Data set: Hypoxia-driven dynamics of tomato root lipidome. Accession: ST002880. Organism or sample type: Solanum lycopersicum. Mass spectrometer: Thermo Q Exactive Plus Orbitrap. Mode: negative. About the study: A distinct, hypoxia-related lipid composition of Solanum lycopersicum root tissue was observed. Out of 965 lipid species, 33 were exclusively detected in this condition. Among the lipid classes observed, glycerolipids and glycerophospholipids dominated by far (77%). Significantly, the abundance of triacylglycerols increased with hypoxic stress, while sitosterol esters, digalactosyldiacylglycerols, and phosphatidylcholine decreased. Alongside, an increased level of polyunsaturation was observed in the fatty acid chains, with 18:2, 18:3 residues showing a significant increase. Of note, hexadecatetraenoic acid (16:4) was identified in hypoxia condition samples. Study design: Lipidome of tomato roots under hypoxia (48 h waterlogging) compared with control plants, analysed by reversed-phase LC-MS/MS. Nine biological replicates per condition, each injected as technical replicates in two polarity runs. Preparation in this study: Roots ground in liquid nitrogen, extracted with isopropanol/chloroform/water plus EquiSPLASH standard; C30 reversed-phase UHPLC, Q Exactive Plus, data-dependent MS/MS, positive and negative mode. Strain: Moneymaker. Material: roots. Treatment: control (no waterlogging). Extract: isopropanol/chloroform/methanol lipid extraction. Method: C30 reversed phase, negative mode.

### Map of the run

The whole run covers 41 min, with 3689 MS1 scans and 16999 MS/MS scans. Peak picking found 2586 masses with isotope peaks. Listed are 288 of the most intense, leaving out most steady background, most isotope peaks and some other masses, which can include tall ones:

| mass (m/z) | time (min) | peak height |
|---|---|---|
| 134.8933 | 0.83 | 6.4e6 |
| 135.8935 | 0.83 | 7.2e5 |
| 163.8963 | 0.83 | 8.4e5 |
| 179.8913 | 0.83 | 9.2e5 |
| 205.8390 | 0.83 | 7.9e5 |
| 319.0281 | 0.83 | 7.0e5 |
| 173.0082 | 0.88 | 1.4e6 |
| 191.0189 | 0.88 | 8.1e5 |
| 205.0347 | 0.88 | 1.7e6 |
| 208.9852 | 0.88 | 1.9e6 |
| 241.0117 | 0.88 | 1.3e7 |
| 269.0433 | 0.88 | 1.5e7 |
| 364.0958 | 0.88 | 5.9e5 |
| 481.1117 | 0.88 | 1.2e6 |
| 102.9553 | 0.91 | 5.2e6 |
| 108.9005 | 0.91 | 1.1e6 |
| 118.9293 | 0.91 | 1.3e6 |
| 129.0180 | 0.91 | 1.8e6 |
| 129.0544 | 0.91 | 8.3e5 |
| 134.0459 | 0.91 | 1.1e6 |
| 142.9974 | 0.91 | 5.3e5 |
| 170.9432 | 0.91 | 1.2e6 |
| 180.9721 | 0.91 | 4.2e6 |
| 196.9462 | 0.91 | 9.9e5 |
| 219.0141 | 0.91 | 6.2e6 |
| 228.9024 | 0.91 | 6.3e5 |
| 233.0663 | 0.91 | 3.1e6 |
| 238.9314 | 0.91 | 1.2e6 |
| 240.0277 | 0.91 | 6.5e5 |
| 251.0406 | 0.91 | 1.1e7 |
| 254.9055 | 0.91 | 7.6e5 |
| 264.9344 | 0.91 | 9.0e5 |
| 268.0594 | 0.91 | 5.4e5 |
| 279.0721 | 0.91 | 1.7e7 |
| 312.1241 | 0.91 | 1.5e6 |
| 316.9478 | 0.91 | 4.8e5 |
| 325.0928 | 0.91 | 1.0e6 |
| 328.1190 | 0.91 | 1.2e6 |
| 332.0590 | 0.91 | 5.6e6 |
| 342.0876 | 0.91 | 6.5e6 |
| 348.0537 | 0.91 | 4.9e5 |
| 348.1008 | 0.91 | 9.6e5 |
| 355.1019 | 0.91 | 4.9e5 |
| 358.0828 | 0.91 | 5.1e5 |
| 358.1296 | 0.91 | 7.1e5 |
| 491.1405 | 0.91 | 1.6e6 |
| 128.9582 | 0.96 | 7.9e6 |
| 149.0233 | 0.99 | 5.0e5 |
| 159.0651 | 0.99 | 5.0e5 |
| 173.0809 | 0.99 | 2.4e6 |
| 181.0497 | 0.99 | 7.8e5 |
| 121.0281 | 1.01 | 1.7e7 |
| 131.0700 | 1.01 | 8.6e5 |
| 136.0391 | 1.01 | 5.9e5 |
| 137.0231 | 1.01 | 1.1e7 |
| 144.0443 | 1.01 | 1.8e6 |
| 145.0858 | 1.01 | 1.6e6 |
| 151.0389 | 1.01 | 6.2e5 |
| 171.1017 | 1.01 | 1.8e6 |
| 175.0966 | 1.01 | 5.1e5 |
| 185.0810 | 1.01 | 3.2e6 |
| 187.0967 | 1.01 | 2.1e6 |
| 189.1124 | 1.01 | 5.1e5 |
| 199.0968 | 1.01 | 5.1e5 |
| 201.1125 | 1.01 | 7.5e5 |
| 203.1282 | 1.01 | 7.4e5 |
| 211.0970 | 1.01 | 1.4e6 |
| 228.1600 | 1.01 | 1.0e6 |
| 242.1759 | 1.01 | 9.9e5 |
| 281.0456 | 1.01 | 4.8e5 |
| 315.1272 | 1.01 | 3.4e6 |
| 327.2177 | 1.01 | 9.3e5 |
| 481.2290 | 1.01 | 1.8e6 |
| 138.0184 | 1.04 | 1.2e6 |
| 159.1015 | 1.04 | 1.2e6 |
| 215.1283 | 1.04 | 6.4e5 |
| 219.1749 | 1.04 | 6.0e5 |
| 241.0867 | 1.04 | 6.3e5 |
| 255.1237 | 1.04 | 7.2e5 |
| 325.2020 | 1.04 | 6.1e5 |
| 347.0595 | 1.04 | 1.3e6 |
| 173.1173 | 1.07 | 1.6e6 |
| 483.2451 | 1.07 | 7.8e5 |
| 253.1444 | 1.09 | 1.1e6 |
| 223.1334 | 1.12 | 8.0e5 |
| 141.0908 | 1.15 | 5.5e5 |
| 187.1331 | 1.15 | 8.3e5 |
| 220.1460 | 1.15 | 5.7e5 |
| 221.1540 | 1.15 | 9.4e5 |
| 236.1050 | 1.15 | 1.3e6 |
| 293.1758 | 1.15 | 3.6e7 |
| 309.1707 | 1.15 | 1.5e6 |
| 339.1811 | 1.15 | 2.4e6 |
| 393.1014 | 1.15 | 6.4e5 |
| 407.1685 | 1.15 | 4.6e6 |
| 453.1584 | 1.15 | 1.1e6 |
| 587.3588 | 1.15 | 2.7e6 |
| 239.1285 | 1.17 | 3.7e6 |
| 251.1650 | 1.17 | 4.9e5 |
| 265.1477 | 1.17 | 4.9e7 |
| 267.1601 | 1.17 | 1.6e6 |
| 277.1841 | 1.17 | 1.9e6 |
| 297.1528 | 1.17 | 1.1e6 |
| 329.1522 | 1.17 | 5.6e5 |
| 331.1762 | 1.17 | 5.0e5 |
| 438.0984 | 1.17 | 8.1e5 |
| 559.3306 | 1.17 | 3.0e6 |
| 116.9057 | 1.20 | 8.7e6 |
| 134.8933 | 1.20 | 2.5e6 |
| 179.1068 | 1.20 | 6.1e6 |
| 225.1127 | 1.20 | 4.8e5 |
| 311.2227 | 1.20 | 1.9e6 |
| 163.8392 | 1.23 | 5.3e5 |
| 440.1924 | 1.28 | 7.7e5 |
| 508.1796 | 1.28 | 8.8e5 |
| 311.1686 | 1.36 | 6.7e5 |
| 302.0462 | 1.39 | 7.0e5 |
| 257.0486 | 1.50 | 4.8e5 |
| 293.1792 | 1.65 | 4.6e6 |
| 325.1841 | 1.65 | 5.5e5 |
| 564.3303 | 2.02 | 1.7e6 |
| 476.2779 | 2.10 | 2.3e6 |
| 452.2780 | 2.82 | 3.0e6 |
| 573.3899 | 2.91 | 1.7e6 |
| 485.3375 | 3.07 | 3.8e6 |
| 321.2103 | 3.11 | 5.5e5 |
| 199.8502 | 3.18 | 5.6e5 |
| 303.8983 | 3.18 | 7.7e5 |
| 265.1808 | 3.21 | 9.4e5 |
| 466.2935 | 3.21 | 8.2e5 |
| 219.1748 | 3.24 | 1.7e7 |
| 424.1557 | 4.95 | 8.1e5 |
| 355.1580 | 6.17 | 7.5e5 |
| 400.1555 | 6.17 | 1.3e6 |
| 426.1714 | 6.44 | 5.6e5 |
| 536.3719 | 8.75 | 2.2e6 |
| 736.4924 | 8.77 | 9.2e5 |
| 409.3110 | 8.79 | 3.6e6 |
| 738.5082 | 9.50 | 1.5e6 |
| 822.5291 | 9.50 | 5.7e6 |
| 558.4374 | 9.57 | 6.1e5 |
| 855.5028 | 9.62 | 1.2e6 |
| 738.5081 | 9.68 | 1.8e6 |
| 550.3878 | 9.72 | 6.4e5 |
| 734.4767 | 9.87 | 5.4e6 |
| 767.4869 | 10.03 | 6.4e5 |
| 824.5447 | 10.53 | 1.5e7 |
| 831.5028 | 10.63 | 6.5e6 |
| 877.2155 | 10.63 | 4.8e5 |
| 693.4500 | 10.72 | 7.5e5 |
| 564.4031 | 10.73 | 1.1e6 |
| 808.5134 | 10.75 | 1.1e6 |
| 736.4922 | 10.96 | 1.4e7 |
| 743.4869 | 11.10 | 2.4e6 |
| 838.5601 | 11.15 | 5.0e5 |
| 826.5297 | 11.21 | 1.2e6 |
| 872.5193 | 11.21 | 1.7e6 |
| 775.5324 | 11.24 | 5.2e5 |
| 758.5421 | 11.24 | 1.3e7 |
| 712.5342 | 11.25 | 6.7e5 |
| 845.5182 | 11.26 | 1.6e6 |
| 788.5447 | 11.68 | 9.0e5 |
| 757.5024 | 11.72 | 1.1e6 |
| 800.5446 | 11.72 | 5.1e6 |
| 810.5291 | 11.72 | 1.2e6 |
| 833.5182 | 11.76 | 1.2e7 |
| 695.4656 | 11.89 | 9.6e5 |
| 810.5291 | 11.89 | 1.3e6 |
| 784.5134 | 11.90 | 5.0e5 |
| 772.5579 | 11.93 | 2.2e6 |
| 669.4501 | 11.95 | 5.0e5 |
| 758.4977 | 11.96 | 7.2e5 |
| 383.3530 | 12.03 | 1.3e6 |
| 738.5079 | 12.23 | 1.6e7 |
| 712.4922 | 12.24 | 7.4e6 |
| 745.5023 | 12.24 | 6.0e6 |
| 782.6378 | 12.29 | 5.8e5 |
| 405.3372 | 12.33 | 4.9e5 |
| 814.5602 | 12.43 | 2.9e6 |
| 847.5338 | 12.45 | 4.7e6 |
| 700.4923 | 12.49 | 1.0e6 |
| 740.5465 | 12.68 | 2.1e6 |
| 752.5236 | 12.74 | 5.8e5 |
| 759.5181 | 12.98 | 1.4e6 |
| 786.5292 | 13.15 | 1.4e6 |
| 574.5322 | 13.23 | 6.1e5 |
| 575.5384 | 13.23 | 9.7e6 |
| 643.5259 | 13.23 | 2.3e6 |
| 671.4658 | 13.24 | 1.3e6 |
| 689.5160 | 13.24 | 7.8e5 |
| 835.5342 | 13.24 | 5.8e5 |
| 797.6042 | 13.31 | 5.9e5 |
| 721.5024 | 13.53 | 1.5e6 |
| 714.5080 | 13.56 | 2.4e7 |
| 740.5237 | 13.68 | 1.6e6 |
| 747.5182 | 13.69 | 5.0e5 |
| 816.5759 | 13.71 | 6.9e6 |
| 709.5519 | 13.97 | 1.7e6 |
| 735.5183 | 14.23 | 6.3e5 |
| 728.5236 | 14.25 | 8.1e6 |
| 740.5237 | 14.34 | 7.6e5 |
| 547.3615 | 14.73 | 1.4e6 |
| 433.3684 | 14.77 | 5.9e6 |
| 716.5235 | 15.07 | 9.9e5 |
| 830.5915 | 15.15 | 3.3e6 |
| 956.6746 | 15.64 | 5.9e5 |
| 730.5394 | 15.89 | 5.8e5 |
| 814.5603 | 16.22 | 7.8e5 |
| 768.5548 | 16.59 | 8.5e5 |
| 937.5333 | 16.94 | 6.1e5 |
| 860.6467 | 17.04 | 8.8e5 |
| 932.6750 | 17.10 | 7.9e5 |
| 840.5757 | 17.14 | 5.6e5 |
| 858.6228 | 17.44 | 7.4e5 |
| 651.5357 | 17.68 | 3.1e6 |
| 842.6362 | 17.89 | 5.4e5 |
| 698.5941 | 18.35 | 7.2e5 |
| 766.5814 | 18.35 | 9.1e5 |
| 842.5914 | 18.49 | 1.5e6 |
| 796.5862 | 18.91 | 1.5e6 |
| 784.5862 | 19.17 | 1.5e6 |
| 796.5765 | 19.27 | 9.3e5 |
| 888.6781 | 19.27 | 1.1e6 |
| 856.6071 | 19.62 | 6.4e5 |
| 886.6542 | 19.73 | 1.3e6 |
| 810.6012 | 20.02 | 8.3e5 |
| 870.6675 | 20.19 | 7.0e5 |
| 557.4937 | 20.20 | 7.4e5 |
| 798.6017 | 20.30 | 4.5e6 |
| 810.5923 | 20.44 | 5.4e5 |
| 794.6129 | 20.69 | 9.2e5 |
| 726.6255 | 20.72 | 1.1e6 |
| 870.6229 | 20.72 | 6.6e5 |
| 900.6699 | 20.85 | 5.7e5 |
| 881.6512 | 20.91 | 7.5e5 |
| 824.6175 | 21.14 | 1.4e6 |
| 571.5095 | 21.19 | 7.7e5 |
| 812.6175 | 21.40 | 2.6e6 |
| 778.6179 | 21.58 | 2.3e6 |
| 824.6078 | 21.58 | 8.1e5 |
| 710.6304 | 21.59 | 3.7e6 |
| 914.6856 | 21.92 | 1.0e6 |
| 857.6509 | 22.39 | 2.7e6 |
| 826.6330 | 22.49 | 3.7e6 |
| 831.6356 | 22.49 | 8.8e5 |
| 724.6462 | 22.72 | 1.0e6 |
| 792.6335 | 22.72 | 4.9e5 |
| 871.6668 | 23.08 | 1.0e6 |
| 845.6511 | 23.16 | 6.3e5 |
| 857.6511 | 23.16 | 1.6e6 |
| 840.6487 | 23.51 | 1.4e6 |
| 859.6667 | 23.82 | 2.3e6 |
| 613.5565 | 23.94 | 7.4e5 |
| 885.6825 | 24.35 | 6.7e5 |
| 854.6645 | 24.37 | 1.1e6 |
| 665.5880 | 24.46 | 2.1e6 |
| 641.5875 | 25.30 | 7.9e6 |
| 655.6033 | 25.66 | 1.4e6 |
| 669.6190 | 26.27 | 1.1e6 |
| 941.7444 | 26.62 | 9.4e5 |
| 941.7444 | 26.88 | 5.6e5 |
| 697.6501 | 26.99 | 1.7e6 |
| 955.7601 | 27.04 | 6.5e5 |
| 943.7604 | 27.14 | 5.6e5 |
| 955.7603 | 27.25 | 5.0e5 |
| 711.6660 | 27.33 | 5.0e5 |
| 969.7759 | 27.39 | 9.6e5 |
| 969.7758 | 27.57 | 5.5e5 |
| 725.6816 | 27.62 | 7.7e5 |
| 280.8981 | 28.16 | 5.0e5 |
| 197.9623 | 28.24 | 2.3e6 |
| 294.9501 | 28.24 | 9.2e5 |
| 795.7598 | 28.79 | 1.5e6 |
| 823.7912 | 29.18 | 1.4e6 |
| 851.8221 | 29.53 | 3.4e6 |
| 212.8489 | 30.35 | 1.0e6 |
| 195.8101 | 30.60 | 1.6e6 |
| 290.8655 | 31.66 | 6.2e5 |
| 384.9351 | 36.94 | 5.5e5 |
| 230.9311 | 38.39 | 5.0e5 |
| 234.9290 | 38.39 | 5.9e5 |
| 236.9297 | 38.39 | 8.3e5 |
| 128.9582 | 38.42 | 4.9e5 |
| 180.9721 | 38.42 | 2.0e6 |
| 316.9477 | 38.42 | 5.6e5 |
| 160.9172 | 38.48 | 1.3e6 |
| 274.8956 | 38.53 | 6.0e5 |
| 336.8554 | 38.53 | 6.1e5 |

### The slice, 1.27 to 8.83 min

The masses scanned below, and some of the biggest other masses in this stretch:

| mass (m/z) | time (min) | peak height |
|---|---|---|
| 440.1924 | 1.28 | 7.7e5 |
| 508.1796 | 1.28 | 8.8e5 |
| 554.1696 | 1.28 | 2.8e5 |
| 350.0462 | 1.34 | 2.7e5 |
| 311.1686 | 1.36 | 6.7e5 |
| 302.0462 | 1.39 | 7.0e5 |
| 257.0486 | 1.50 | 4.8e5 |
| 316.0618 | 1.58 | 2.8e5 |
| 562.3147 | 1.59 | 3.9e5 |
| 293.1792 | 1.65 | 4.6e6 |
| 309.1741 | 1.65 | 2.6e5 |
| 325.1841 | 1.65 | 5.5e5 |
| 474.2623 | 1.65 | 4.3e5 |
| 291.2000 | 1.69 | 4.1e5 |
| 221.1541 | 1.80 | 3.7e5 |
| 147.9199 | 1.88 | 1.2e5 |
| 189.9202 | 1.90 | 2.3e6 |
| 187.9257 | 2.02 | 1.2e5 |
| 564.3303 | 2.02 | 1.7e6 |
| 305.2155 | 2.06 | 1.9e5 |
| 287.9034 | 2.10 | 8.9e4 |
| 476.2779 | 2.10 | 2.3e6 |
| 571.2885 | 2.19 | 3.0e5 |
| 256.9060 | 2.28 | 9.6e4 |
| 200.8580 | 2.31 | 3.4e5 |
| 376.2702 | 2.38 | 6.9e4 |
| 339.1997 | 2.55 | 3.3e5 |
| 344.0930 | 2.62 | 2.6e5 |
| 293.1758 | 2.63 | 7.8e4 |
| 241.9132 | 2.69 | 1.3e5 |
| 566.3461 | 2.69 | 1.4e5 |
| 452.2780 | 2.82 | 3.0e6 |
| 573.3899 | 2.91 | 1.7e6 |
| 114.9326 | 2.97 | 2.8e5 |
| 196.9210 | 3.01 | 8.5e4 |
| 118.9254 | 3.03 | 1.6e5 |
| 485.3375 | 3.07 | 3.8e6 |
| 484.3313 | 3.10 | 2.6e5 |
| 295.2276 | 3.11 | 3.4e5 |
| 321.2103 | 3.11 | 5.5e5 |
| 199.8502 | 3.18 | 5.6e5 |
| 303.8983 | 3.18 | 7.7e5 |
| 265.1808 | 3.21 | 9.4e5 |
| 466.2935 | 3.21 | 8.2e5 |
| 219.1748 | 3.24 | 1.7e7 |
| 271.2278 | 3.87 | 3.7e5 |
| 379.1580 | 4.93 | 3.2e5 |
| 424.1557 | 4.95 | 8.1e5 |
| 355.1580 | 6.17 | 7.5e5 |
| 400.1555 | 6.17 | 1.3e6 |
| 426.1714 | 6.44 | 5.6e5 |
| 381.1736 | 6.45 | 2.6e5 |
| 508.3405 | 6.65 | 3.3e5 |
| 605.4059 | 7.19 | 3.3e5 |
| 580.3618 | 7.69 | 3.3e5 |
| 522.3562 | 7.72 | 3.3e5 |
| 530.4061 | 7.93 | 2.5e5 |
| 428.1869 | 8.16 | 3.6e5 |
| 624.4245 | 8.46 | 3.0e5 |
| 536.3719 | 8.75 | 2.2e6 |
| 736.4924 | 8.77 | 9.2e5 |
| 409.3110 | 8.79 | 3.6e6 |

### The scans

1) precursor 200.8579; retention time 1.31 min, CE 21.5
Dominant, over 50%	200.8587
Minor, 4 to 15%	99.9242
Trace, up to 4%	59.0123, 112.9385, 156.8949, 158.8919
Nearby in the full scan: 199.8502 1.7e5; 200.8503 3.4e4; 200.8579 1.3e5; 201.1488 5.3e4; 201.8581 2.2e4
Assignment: Reads as inorganic or metal-containing ion. A better scan would help confirm this. The spectrum may be mixed.

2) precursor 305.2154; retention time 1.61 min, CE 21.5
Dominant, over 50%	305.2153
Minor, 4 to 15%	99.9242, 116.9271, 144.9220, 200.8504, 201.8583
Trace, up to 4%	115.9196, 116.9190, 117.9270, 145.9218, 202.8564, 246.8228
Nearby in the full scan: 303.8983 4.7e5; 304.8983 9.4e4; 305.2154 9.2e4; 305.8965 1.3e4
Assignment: Best ion formula, uncertain: C16H33O3S-. The spectrum may be mixed.

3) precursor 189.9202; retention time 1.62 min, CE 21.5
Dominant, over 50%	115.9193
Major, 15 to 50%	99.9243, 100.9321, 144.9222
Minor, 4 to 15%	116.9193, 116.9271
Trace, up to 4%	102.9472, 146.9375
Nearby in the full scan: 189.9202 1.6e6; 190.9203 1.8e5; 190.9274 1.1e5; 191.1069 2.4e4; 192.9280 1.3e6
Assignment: Reads as inorganic or metal-containing ion.

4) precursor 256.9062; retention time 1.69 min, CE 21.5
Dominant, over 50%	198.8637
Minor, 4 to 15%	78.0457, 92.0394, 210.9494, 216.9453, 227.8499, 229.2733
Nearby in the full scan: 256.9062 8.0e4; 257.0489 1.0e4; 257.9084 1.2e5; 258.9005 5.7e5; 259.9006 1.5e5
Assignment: Reads as inorganic or metal-containing ion.

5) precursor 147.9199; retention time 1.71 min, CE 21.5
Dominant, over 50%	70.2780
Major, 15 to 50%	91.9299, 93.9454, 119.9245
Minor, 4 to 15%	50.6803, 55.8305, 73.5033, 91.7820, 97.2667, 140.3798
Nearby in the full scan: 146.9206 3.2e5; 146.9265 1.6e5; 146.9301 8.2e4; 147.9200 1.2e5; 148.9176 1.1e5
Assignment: Reads as inorganic or metal-containing ion. A better scan would help confirm this.

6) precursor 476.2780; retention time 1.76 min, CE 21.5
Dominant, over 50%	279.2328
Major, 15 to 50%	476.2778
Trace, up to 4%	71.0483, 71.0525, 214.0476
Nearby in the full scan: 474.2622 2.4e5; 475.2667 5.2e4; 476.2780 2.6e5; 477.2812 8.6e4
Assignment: Level 3: LPE 18:2 | C23H44NO7P | [M-H]-.
Annotated peaks:
279.2328 C18H31O2- (loss of C5H12NO5P)
476.2778 C23H43NO7P- precursor

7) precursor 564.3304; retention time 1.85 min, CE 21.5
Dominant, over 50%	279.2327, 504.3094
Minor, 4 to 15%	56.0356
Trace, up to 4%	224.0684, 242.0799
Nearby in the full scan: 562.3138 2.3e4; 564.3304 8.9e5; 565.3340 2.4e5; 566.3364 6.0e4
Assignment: Fragments are those of a lysophosphatidylcholine. Mass fits LPC 18:2, C26H50NO7P, as [M+HCOO]-. Double-bond position and branching are not determined.
Annotated peaks:
279.2327 C18H31O2-
504.3094 C25H47NO7P- (loss of C2H4O2)

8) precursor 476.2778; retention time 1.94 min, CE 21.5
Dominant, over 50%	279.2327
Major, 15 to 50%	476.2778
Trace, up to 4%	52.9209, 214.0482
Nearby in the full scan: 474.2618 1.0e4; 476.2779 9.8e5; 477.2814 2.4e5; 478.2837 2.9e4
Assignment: Ion C23H43NO7P-, likely [M-H]- of C23H44NO7P; structure open.
Annotated peaks:
279.2327 C18H31O2- (loss of C5H12NO5P)
476.2778 C23H43NO7P- precursor

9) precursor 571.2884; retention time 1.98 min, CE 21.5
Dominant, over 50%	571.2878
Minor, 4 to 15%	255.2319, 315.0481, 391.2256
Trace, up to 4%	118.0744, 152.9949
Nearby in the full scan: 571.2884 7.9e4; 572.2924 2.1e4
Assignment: Composition C25H48O12P-; not identified further.
Annotated peaks:
152.9949 C3H6O5P-
255.2319 C16H31O2-
315.0481 C9H16O10P-
391.2256 C19H36O6P- (loss of C6H12O6)
571.2878 C25H48O12P- precursor

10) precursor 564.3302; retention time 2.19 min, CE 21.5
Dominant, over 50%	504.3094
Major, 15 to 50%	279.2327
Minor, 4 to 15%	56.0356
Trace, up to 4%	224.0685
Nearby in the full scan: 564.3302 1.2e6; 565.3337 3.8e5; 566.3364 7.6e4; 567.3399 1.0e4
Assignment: Fragments are those of a lysophosphatidylcholine. Mass fits LPC 18:2, C26H50NO7P, as [M+HCOO]-.
Annotated peaks:
279.2327 C18H31O2-
504.3094 C25H47NO7P- (loss of C2H4O2)

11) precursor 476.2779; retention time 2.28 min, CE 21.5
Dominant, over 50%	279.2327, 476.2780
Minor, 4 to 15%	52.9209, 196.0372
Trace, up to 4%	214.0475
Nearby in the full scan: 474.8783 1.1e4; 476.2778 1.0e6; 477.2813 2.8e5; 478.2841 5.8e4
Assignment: Ion C23H43NO7P-, likely [M-H]- of C23H44NO7P; structure open.
Annotated peaks:
196.0372 C5H11NO5P-
279.2327 C18H31O2- (loss of C5H12NO5P)
476.2780 C23H43NO7P- precursor

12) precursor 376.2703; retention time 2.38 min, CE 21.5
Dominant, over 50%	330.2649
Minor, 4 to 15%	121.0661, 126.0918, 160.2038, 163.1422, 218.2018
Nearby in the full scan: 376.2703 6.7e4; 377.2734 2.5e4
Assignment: Composition C19H38NO6-; not identified further.
Annotated peaks:
121.0661 C8H9O-
126.0918 C7H12NO-
330.2649 C18H36NO4- (loss of CH2O2)

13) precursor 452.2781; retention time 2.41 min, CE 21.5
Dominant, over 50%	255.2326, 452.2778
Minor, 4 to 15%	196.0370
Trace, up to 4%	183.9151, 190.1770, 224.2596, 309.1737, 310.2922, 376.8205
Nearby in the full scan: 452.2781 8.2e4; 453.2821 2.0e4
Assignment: Fragments are those of a lysophosphatidylethanolamine. Mass fits LPE 16:0, C21H44NO7P, as [M-H]-. The spectrum gives chain length, not branching or attachment site.
Annotated peaks:
196.0370 C5H11NO5P-
255.2326 C16H31O2- (loss of C5H12NO5P)
452.2778 C21H43NO7P- precursor

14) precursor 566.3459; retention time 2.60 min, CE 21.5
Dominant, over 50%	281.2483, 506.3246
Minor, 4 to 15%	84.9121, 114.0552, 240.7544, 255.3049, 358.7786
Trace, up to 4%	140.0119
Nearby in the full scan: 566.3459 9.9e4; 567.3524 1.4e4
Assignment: Fragments are those of a lysophosphatidylcholine. Mass fits LPC 18:1, C26H52NO7P, as [M+HCOO]-.
Annotated peaks:
114.0552 C5H8NO2-
255.3049 C18H39-
281.2483 C18H33O2-
506.3246 C25H49NO7P- (loss of C2H4O2)

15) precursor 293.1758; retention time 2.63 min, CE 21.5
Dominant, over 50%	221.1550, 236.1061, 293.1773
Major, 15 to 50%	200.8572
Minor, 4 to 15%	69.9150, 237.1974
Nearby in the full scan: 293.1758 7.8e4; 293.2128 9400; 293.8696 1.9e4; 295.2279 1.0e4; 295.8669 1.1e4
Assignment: Composition C17H25O4-; not identified further.
Annotated peaks:
221.1550 C14H21O2- (loss of C3H4O2)
236.1061 C13H16O4-•
293.1773 C17H25O4- precursor

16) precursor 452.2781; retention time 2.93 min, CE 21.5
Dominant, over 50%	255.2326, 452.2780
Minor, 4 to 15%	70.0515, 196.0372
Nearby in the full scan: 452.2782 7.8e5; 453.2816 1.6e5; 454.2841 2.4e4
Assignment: Lipid: LPE 16:0 (C21H44NO7P, [M-H]-). The spectrum gives chain length, not branching or attachment site.
Annotated peaks:
196.0372 C5H11NO5P-
255.2326 C16H31O2- (loss of C5H12NO5P)
452.2780 C21H43NO7P- precursor

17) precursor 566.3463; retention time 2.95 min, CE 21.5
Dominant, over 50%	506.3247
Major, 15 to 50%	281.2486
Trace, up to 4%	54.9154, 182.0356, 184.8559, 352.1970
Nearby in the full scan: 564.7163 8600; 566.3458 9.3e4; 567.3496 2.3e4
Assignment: Fragments are those of a lysophosphatidylcholine. Mass fits LPC 18:1, C26H52NO7P, as [M+HCOO]-.
Annotated peaks:
281.2486 C18H33O2-
506.3247 C25H49NO7P- (loss of C2H4O2)

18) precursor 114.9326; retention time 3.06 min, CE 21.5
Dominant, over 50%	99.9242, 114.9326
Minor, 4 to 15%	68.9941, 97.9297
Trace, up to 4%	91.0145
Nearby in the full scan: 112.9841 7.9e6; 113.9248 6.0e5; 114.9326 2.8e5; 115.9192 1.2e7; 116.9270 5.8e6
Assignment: Reads as inorganic or metal-containing ion. A better scan would help confirm this.

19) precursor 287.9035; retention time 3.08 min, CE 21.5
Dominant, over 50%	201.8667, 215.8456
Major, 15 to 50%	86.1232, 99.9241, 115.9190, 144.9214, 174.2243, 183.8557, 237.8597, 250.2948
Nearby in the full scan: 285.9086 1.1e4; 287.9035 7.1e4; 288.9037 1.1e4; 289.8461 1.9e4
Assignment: Reads as inorganic or metal-containing ion.

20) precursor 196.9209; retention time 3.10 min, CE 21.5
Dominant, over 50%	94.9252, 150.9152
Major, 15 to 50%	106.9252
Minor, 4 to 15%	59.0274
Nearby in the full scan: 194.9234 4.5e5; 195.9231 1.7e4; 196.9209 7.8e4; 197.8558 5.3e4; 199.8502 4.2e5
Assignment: Reads as inorganic or metal-containing ion. A better scan would help confirm this.

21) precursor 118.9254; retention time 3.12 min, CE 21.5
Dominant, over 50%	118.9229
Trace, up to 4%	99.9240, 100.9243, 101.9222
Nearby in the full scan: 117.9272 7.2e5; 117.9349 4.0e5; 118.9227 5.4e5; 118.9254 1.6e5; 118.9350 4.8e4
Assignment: Reads as inorganic or metal-containing ion.

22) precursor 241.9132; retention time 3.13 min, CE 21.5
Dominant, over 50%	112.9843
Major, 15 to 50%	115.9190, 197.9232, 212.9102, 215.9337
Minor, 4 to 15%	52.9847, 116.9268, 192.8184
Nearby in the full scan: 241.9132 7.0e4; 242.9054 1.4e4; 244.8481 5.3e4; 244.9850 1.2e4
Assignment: Reads as inorganic or metal-containing ion.

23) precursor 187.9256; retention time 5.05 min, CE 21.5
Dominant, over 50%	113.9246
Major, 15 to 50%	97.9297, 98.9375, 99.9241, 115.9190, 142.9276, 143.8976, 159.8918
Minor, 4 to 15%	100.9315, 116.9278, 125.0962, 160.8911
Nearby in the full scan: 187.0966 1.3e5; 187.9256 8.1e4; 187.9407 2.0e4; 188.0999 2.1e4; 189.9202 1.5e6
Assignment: Reads as inorganic or metal-containing ion.

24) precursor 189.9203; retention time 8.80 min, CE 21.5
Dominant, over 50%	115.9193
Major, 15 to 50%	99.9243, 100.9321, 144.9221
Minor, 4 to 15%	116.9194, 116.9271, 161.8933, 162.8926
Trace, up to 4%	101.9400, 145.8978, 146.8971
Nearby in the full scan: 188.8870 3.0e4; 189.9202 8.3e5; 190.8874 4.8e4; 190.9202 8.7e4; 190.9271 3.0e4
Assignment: Reads as inorganic or metal-containing ion.

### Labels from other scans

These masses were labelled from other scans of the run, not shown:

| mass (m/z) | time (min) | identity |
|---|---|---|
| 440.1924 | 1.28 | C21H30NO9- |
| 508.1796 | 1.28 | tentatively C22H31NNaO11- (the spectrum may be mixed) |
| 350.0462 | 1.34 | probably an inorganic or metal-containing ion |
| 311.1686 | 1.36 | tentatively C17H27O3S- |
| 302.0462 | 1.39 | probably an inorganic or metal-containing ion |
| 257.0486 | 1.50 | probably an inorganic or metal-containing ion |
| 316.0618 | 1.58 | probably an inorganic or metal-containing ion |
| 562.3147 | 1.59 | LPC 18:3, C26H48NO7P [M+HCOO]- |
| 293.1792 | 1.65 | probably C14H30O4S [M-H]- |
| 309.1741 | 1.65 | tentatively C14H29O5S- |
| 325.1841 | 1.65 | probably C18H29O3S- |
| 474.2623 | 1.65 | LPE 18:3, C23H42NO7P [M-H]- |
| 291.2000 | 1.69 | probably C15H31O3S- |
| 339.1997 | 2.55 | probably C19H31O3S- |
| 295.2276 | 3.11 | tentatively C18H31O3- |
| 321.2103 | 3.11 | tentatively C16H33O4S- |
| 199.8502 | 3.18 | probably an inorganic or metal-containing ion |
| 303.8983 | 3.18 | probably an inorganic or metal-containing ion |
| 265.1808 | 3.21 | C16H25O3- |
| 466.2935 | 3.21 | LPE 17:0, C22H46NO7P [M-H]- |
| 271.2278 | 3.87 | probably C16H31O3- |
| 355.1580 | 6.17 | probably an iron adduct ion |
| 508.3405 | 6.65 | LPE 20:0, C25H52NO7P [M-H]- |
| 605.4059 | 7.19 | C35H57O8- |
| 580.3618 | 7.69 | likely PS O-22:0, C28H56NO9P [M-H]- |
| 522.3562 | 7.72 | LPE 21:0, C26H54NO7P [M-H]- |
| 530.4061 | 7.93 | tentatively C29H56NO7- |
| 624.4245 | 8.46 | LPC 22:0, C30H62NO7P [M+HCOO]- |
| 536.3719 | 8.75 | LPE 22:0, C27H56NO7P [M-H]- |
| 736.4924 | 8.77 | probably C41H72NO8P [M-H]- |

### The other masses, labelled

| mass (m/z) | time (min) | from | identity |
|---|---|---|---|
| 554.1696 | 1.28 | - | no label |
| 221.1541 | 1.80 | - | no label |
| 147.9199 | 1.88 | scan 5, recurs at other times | probably an inorganic or metal-containing ion (perhaps background, or a peak's tail) |
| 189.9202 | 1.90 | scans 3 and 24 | probably an inorganic or metal-containing ion |
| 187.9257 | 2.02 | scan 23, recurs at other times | probably an inorganic or metal-containing ion (perhaps background, or a peak's tail) |
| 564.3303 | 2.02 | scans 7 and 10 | LPC 18:2, C26H50NO7P [M+HCOO]- |
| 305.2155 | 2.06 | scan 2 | tentatively C16H33O3S- (the spectrum may be mixed) |
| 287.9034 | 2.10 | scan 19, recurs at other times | probably an inorganic or metal-containing ion (perhaps background, or a peak's tail) |
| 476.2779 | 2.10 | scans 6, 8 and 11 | LPE 18:2, C23H44NO7P [M-H]- |
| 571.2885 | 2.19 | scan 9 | C25H48O12P- |
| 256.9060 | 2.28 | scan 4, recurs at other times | probably an inorganic or metal-containing ion (perhaps background, or a peak's tail) |
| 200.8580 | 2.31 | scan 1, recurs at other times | probably an inorganic or metal-containing ion (perhaps background, or a peak's tail) |
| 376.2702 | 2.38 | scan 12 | C19H38NO6- |
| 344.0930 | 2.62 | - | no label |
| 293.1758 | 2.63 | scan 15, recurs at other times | C17H25O4- (perhaps background, or a peak's tail) |
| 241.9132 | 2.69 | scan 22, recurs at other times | probably an inorganic or metal-containing ion (perhaps background, or a peak's tail) |
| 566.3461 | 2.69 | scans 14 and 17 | LPC 18:1, C26H52NO7P [M+HCOO]- |
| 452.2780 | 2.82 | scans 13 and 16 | LPE 16:0, C21H44NO7P [M-H]- |
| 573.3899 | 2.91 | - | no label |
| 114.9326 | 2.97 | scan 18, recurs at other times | probably an inorganic or metal-containing ion (perhaps background, or a peak's tail) |
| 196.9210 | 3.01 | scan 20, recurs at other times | probably an inorganic or metal-containing ion (perhaps background, or a peak's tail) |
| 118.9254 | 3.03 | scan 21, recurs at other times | probably an inorganic or metal-containing ion (perhaps background, or a peak's tail) |
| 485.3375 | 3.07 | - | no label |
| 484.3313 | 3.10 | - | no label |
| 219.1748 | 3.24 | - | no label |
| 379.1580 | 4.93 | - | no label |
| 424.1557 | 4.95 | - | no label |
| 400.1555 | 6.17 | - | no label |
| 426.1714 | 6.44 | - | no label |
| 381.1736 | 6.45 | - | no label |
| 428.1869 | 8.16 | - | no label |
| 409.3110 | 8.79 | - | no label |